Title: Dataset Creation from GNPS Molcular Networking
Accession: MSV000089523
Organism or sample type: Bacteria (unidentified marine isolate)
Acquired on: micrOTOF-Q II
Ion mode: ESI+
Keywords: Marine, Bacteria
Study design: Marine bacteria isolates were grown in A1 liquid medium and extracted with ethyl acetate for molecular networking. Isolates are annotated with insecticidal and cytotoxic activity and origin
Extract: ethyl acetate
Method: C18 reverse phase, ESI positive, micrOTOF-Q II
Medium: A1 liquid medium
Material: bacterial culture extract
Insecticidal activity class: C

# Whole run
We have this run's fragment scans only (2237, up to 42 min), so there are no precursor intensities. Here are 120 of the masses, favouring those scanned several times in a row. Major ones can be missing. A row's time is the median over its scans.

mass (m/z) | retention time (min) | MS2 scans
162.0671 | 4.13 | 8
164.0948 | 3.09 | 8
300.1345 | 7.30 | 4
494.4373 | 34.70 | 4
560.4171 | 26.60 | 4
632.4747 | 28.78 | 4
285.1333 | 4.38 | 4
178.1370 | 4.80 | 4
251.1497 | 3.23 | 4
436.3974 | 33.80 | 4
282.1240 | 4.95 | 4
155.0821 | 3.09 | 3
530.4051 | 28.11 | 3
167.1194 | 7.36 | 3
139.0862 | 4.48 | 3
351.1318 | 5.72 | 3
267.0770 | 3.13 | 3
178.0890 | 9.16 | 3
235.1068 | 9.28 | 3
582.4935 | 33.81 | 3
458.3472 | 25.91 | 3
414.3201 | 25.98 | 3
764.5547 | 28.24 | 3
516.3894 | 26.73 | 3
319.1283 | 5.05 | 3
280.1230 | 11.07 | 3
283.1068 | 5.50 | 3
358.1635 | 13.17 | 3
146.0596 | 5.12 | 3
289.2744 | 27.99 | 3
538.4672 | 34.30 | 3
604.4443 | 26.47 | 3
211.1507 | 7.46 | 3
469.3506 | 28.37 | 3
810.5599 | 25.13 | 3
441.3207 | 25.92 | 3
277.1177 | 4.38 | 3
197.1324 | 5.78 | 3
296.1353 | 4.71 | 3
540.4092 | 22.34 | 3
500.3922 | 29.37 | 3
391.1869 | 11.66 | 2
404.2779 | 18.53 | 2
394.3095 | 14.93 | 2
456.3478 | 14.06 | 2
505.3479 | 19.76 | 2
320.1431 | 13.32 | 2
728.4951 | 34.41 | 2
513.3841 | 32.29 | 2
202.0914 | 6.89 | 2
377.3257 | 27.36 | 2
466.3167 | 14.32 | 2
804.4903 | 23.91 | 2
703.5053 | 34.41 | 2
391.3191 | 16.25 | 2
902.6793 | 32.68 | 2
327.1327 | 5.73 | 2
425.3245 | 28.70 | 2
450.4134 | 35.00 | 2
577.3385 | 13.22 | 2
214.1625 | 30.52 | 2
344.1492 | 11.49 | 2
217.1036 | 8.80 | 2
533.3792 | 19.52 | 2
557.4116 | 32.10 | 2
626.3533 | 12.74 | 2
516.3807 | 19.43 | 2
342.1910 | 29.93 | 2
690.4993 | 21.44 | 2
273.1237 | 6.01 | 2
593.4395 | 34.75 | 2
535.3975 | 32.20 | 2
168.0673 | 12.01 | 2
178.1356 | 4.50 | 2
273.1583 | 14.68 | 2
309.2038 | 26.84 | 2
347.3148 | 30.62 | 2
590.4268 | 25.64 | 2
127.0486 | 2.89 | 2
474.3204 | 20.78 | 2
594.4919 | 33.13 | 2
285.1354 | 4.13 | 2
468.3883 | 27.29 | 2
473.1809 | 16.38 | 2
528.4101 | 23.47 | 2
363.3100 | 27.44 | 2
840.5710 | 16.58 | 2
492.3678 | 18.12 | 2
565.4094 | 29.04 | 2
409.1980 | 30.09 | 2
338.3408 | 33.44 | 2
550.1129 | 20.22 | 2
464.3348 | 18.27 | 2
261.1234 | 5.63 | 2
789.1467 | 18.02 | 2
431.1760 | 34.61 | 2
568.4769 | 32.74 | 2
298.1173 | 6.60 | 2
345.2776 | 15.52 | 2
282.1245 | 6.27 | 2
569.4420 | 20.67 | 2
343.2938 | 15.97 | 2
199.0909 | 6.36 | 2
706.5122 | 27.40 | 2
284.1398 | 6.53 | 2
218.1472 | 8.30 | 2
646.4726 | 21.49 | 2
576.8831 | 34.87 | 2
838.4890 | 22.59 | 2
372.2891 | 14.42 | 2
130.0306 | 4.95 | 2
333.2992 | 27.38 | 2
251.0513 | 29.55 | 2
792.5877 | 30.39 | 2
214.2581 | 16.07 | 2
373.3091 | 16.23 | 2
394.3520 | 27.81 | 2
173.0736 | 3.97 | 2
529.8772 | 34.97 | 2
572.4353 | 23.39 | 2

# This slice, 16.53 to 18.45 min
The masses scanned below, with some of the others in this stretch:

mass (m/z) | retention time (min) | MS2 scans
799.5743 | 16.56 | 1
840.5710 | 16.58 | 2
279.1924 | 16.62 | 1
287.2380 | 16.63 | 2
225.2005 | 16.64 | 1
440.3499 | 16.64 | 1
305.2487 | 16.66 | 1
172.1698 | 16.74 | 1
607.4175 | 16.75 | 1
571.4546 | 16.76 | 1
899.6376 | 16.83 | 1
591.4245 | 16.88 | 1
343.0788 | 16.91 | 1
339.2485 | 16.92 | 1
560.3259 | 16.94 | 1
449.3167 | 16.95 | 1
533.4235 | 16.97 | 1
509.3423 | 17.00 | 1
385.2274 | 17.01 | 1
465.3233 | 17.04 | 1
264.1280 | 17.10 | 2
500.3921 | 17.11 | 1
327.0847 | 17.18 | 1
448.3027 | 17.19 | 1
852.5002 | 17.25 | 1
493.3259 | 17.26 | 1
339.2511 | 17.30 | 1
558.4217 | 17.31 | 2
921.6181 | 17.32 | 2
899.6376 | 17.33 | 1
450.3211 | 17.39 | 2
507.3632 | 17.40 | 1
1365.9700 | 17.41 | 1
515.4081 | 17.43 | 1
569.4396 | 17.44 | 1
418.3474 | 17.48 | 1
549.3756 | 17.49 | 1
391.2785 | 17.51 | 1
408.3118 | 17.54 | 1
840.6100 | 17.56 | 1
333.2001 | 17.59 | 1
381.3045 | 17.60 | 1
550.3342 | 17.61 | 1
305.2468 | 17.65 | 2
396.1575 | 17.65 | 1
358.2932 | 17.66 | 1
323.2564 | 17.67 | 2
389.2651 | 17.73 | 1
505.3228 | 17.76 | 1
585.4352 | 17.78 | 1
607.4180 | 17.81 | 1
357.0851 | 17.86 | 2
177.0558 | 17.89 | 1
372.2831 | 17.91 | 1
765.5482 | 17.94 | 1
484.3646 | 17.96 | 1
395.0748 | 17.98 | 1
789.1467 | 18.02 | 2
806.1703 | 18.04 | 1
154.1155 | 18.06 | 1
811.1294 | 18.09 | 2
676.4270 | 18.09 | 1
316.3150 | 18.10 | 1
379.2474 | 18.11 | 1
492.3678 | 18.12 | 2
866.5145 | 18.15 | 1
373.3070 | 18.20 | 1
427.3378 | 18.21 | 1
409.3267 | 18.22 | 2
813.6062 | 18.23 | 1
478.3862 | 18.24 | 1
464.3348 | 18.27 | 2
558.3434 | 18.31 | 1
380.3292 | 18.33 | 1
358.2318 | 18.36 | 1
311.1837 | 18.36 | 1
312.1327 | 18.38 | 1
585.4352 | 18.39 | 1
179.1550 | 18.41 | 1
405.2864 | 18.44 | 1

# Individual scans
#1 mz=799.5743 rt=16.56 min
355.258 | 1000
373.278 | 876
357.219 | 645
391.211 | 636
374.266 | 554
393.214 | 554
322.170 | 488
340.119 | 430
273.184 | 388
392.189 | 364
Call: Ion formula C48H79O9+; adduct and structure open. This ion alone may not settle the call. Much of the strong signal is not assigned to this ion.

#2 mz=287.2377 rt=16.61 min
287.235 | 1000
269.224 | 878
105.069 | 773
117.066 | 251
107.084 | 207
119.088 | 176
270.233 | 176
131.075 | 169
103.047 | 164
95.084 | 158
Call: Ion formula C20H31O+; adduct and structure open.
Peak formulas, by exact mass:
  95.084: C7H11+
  105.069: C8H9+
  107.084: C8H11+
  269.224: C20H29+ (loss of H2O)
  287.235: precursor
Chance of each structure:
  0.09 Drostanolone, CC1CC2(C)C(CCC3C4CCC(O)C4(C)CCC32)CC1=O as [M+H-H2O]+
  0.04 mestanolone, CC12CCC(=O)CC1CCC1C2CCC2(C)C1CCC2(C)O as [M+H-H2O]+
  0.03 CC12CCC(=O)CC1CCC1C2CCC2(C)C=CCC12C as [M+H]+
  0.84 none of these

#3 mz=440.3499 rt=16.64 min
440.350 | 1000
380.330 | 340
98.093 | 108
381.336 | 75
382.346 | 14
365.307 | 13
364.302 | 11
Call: Ion C29H46NO2+, likely [M+H]+ of C29H45NO2; structure open.
Peak formulas, by exact mass:
  380.330: C27H42N+ (loss of C2H4O2)
  382.346: C27H44N+ (loss of C2H2O2)
  440.350: precursor
Chance of each structure for C29H45NO2 [M+H]+:
  0.10 CC(=O)OC1CCC2(C)C(=CCC3C2CCC2(C)C3CC3C2C(C)C2CCC(C)CN23)C1
  0.03 CC(=O)OC1CC2C3CC=C4CC=CCC4(C)C3CCC2(C)C1C(C)C1CCC(C)CN1 (in silico)
  0.87 none of these

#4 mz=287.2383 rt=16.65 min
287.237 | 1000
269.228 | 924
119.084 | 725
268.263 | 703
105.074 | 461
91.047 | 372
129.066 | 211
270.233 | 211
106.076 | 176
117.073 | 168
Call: Tentative composition C20H31O+.

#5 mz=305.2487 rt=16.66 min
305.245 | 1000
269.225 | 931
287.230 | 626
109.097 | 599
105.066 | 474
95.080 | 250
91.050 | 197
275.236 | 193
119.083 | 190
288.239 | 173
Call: Ion formula C20H33O2+; adduct and structure open. Much of the strong signal is not assigned to this ion.

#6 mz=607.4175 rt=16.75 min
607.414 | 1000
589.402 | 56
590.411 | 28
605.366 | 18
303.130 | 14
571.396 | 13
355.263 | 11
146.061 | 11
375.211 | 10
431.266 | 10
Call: Neutral losses: H2O to 589.402, 2 H2O to 571.396. No confident formula. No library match.

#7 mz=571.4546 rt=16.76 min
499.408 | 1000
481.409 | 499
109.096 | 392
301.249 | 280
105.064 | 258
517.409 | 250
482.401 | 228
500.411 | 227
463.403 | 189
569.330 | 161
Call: Fragments with one fitting formula: 105.064 C3H9N2O2+. No confident formula. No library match.

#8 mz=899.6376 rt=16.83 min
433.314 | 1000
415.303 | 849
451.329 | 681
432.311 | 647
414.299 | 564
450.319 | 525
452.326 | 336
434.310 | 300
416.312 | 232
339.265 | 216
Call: Ion formula C52H87N2O10+; adduct and structure open. Class: Steroids and steroid derivatives.
Peak formulas, by exact mass:
  414.299: C26H40NO3+
  415.303: C23H43O6+
  416.312: C26H42NO3+
  432.311: C26H42NO4+
  433.314: C23H45O7+
  434.310: C22H44NO7+
  450.319: C26H44NO5+
  452.326: C33H42N+

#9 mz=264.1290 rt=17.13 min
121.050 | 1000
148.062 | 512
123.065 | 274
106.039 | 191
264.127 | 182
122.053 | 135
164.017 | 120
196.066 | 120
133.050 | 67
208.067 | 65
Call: Neutral losses: C5H8 to 196.066. No confident formula. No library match.

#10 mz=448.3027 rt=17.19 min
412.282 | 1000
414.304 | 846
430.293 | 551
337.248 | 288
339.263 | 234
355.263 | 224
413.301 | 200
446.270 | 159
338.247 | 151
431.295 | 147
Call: Tentative composition C26H42NO5+.
Peak formulas, by exact mass:
  337.248: C24H33O+
  338.247: C23H32NO+
  339.263: C24H35O+
  355.263: C24H35O2+ (loss of C2H7NO3)
  412.282: C26H38NO3+ (loss of 2 H2O)
  430.293: C26H40NO4+ (loss of H2O)

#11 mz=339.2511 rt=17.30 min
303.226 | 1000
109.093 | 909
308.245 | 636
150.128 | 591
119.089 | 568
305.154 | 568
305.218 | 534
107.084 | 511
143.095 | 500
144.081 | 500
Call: Neutral losses: 2 H2O to 303.226. Fragments with one fitting formula: 150.128 C10H16N+. No confident formula. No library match.

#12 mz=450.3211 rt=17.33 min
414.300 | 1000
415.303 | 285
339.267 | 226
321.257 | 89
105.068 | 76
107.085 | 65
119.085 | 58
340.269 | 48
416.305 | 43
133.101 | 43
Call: Ion formula C26H44NO5+; adduct and structure open. Class: Steroids and steroid derivatives.
Peak formulas, by exact mass:
  105.068: C8H9+
  107.085: C8H11+
  119.085: C9H11+
  133.101: C10H13+
  321.257: C24H33+
  339.267: C24H35O+
  414.300: C26H40NO3+ (loss of 2 H2O)

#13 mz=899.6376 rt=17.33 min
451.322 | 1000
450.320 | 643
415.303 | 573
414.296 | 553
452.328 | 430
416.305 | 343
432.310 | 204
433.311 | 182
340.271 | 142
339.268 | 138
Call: Ion formula C52H87N2O10+; adduct and structure open.
Peak formulas, by exact mass:
  339.268: C24H35O+
  414.296: C26H40NO3+
  415.303: C23H43O6+
  432.310: C26H42NO4+
  450.320: C26H44NO5+

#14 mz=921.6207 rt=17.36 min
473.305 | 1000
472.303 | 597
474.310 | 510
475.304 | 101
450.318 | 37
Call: Tentative composition C52H86N2NaO10+.

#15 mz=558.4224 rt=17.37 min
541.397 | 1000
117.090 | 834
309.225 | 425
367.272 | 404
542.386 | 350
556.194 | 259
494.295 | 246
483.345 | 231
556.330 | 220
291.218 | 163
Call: Neutral losses: NH3 to 541.397. No confident formula. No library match.

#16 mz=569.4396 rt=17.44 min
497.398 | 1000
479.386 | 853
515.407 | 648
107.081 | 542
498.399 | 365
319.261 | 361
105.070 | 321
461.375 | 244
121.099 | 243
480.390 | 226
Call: Tentative composition C33H61O7+.
Peak formulas, by exact mass:
  105.070: C8H9+
  121.099: C9H13+
  319.261: C21H35O2+
  479.386: C33H51O2+
  497.398: C33H53O3+
  515.407: C33H55O4+ (loss of 3 H2O)
Chance of each structure for C33H60O7 [M+H]+:
  0.20 muricin D, CCCCCCCC(O)C(O)CCC(O)C1CCC(CCCCCCCCCCC(O)CC2=CC(C)OC2=O)O1
  0.08 muricin E, CCCCCCCC(O)C(O)CCCCCC(O)C1CCC(CCCCCCCC(O)CC2=CC(C)OC2=O)O1
  0.03 CCCC(C)C=C(C)C(O)C(C)C=CCCC(O)C(C)C(O)C(C)C(O)C(C)C1OC(C(C)C(=O)O)CCC1C
  0.69 none of these

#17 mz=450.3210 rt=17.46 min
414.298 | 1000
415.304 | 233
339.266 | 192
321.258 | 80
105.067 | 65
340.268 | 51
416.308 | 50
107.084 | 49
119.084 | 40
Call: Ion formula C26H44NO5+; adduct and structure open. Class: Steroids and steroid derivatives.
Peak formulas, by exact mass:
  107.084: C8H11+
  119.084: C9H11+
  339.266: C24H35O+
  414.298: C26H40NO3+ (loss of 2 H2O)

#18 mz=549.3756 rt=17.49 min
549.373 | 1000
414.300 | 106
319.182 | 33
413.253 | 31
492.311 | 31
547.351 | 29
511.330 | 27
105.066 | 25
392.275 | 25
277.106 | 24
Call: No confident formula. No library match.

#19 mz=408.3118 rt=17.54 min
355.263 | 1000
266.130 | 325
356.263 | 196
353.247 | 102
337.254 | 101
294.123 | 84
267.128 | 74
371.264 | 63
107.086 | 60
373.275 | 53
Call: Ion C24H42NO4+, likely [M+NH4]+ of C24H38O4; structure open.
Peak formulas, by exact mass:
  107.086: C8H11+
  337.254: C24H33O+
  355.263: C24H35O2+ (loss of 2 H2O + NH3)
  373.275: C24H37O3+ (loss of H2O + NH3)
Chance of each structure for C24H38O4 [M+NH4]+:
  0.26 7alpha-hydroxy-3-oxo-5beta-cholan-24-oate, CC(CCC(=O)O)C1CCC2C3C(O)CC4CC(=O)CCC4(C)C3CCC12C
  0.15 3a,7k-chenodeoxy-cholic-acid, CC(CCC(=O)O)C1CCC2C3C(=O)CC4CC(O)CCC4(C)C3CCC12C
  0.04 12alpha-hydroxy-3-oxo-5beta-cholan-24-oate, CC(CCC(=O)O)C1CCC2C3CCC4CC(=O)CCC4(C)C3CC(O)C12C
  0.55 none of these

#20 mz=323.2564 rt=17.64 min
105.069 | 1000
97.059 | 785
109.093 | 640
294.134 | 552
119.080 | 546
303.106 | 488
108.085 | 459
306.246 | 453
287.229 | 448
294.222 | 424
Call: Tentative composition C20H35O3+. This ion alone may not settle the call. Much of the strong signal is not assigned to this ion.

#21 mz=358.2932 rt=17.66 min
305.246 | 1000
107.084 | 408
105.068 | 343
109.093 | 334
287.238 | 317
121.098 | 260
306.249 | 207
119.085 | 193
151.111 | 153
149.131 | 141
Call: Ion C20H40NO4+, likely [M+NH4]+ of C20H36O4; structure open.
Peak formulas, by exact mass:
  105.068: C8H9+
  107.084: C8H11+
  119.085: C9H11+
  149.131: C11H17+
  151.111: C10H15O+
  287.238: C20H31O+
  305.246: C20H33O2+ (loss of 2 H2O + NH3)

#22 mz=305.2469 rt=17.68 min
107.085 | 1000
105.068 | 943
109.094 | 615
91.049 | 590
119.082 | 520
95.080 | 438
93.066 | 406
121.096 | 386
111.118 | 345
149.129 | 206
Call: Ion formula C20H33O2+; adduct and structure open. Much of the strong signal is not assigned to this ion.

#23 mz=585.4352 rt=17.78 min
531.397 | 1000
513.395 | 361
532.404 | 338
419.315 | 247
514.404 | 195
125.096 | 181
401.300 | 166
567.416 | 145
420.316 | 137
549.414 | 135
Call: Tentative composition C33H61O8+.
Peak formulas, by exact mass:
  125.096: C8H13O+
  513.395: C33H53O4+
  531.397: C33H55O5+ (loss of 3 H2O)
  549.414: C33H57O6+ (loss of 2 H2O)
  567.416: C33H59O7+ (loss of H2O)
Chance of each structure for C33H60O8 [M+H]+:
  0.14 PM-Toxin A, CCCCCC(O)CC(=O)CCCCCC(O)CC(=O)CCCCCC(O)CC(=O)CCCCCC(O)CC(C)=O
  0.04 CCCCC(C(CCCC(=O)O)C(C)CCCC(=O)O)C(CCCC)C(CCCC(=O)O)C(C)(C)CCCC(=O)O
  0.82 none of these

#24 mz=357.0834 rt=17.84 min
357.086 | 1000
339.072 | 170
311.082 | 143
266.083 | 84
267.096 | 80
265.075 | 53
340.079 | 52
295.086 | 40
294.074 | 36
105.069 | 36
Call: Neutral losses: H2O to 339.072. No confident formula. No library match.

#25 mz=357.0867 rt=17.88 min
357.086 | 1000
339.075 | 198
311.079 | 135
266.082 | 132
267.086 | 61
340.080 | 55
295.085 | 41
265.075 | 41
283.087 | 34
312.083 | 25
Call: Likely metal adduct ion.

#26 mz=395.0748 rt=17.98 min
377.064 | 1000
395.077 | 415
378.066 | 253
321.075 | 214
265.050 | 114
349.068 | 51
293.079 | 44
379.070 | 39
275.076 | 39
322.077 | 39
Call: [M+H]+ of C21H14O8; best candidate, uncertain: Tetracenomycin B3, COc1cc(O)c2c(c1)C(=O)c1cc3cc(O)c(C(=O)O)c(C)c3c(O)c1C2=O.
Peak formulas, by exact mass:
  265.050: C16H9O4+
  293.079: C18H13O4+
  321.075: C19H13O5+ (loss of C2H2O3)
  349.068: C20H13O6+ (loss of CH2O2)
  377.064: C21H13O7+ (loss of H2O)
  395.077: precursor
Chance of each structure for C21H14O8 [M+H]+:
  0.51 Tetracenomycin B3, COc1cc(O)c2c(c1)C(=O)c1cc3cc(O)c(C(=O)O)c(C)c3c(O)c1C2=O
  0.49 none of these

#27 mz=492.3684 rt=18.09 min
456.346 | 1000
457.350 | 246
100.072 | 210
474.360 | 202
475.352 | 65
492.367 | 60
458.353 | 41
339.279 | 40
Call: Ion C29H50NO5+, likely [M+H]+ of C29H49NO5; structure open. Class: Steroids and steroid derivatives.
Peak formulas, by exact mass:
  456.346: C29H46NO3+ (loss of 2 H2O)
  474.360: C29H48NO4+ (loss of H2O)
  492.367: precursor
Chance of each structure for C29H49NO5 [M+H]+:
  0.06 CC(CCC(=O)NCCCCC(=O)O)C1CCC2C3CC(O)C4CC(O)CCC4(C)C3CCC12C (in silico)
  0.04 Val-UDCA, CC(C)C(NC(=O)CCC(C)C1CCC2C3C(O)CC4CC(O)CCC4(C)C3CCC12C)C(=O)O
  0.90 none of these

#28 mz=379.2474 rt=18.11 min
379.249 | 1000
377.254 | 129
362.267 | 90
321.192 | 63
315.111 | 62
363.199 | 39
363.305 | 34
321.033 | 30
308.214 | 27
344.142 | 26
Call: No confident formula. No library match.

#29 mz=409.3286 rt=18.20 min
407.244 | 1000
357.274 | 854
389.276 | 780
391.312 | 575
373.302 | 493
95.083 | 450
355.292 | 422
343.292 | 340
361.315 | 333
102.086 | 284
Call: Neutral losses: 2 H2O to 373.302, 3 H2O to 355.292. No confident formula. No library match.

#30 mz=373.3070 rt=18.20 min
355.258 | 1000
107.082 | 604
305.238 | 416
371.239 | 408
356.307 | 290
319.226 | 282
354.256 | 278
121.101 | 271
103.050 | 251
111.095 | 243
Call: Fragments with one fitting formula: 121.101 C9H13+. No confident formula. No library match.

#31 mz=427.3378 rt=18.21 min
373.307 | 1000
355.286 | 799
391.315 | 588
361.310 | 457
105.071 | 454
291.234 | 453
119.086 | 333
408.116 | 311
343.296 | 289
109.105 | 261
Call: Neutral losses: 2 H2O to 391.315, 3 H2O to 373.307. No confident formula. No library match.

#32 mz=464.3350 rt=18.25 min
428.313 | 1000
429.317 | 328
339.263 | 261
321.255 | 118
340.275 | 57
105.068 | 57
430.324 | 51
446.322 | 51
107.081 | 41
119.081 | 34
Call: [M+H]+ of C27H45NO5; probably CC(CCC(=O)NCCC(=O)O)C1CCC2C3CCC4CC(O)CCC4(C)C3CC(O)C12C or a near isomer. Class: Steroids and steroid derivatives.
Peak formulas, by exact mass:
  105.068: C8H9+
  321.255: C24H33+
  339.263: C24H35O+
  428.313: C27H42NO3+ (loss of 2 H2O)
  446.322: C27H44NO4+ (loss of H2O)

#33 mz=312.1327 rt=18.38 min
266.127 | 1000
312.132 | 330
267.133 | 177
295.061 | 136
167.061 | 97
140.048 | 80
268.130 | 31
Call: Ion C17H18N3O3+, likely [M+H]+ of C17H17N3O3; structure open.
Peak formulas, by exact mass:
  140.048: C10H6N+
  167.061: C11H7N2+
  266.127: C16H16N3O+ (loss of CH2O2)
  312.132: precursor
Chance of each structure for C17H17N3O3 [M+H]+:
  0.46 CC(C)C(NC(=O)c1cc2c(cn1)[nH]c1ccccc12)C(=O)O
  0.54 none of these

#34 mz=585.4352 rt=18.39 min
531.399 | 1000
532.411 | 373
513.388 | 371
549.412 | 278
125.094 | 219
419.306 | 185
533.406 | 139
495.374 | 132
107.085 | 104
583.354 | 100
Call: Tentative composition C33H61O8+.
Peak formulas, by exact mass:
  107.085: C8H11+
  125.094: C8H13O+
  513.388: C33H53O4+
  531.399: C33H55O5+ (loss of 3 H2O)
  533.406: C29H57O8+ (loss of C4H4)
  549.412: C33H57O6+ (loss of 2 H2O)
Chance of each structure for C33H60O8 [M+H]+:
  0.14 PM-Toxin A, CCCCCC(O)CC(=O)CCCCCC(O)CC(=O)CCCCCC(O)CC(=O)CCCCCC(O)CC(C)=O
  0.06 CCCCC(C(CCCC(=O)O)C(C)CCCC(=O)O)C(CCCC)C(CCCC(=O)O)C(C)(C)CCCC(=O)O
  0.80 none of these

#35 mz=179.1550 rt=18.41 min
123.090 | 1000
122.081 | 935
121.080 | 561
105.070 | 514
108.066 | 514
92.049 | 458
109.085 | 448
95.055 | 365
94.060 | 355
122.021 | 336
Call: Ion C11H19N2+, likely [M+H]+ of C11H18N2; structure open.
Peak formulas, by exact mass:
  92.049: C6H6N+ (loss of C5H13N)
  105.070: C8H9+ (loss of C3H10N2)
  123.090: C7H11N2+ (loss of C4H8)
Chance of each structure for C11H18N2 [M+H]+:
  0.13 Cc1cnc(C)c(CCC(C)C)n1
  0.07 2,5-Dimethyl-3-(2-methylbutyl)pyrazine, CCC(C)Cc1nc(C)cnc1C
  0.05 CC(C)Cc1cnc(C(C)C)cn1
  0.75 none of these

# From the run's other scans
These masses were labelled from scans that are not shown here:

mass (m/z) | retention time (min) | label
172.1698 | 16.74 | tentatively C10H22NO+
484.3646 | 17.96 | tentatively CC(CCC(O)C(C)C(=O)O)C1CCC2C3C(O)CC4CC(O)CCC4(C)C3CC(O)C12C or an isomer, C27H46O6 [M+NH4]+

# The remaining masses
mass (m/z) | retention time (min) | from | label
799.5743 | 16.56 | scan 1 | probably C48H79O9+ (the spectrum may be mixed)
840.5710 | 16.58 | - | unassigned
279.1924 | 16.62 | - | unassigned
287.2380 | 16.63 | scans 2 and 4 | C20H31O+
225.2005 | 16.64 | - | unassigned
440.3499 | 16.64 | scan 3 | probably C29H45NO2 [M+H]+
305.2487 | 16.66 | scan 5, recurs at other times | probably C20H33O2+ (the spectrum may be mixed) (perhaps background, or a peak's tail)
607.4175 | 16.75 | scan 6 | unassigned
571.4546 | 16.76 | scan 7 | unassigned
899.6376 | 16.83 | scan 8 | C52H87N2O10+
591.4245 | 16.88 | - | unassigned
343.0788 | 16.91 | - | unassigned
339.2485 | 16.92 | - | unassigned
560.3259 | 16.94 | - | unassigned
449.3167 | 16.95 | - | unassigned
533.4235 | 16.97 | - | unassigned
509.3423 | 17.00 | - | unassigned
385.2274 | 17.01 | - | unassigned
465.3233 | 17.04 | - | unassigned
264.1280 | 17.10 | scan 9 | unassigned
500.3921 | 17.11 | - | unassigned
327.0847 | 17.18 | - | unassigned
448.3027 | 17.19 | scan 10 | tentatively C26H42NO5+
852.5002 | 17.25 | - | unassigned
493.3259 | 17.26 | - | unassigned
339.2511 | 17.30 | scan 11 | unassigned
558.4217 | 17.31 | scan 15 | unassigned
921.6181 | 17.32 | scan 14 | tentatively C52H86N2NaO10+
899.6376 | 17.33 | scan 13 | C52H87N2O10+
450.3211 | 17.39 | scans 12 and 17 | C26H44NO5+
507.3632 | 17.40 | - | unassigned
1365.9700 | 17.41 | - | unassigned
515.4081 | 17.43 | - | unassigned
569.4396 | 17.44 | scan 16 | tentatively C33H61O7+
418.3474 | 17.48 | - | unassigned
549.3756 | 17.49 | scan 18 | unassigned
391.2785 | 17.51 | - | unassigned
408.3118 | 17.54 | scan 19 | probably C24H38O4 [M+NH4]+
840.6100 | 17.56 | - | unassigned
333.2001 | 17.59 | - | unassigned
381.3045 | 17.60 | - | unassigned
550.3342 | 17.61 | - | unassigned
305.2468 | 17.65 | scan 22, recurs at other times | probably C20H33O2+ (the spectrum may be mixed) (perhaps background, or a peak's tail)
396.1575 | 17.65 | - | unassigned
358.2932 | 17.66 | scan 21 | probably C20H36O4 [M+NH4]+
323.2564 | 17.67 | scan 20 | tentatively C20H35O3+ (the spectrum may be mixed)
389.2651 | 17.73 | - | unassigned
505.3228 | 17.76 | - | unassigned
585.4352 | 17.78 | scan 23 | tentatively C33H61O8+
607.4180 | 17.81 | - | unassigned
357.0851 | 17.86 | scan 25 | probably a metal adduct ion
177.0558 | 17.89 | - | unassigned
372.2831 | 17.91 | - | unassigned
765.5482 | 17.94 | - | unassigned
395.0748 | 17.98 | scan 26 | tentatively Tetracenomycin B3, C21H14O8 [M+H]+
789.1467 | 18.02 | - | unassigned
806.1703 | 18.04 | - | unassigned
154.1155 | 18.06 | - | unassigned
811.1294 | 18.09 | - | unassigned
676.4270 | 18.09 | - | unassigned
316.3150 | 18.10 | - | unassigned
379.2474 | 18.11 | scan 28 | unassigned
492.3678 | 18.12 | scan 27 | probably C29H49NO5 [M+H]+
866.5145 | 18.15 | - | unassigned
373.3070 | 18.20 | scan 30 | unassigned
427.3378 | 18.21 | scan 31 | unassigned
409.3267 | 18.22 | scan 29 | unassigned
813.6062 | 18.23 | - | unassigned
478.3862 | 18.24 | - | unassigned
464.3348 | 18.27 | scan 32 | likely CC(CCC(=O)NCCC(=O)O)C1CCC2C3CCC4CC(O)CCC4(C)C3CC(O)C12C or an isomer, C27H45NO5 [M+H]+
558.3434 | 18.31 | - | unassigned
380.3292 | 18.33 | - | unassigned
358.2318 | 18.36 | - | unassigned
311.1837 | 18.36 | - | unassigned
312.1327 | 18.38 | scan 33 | probably C17H17N3O3 [M+H]+
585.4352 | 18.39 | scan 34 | tentatively C33H61O8+
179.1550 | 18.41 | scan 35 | probably C11H18N2 [M+H]+
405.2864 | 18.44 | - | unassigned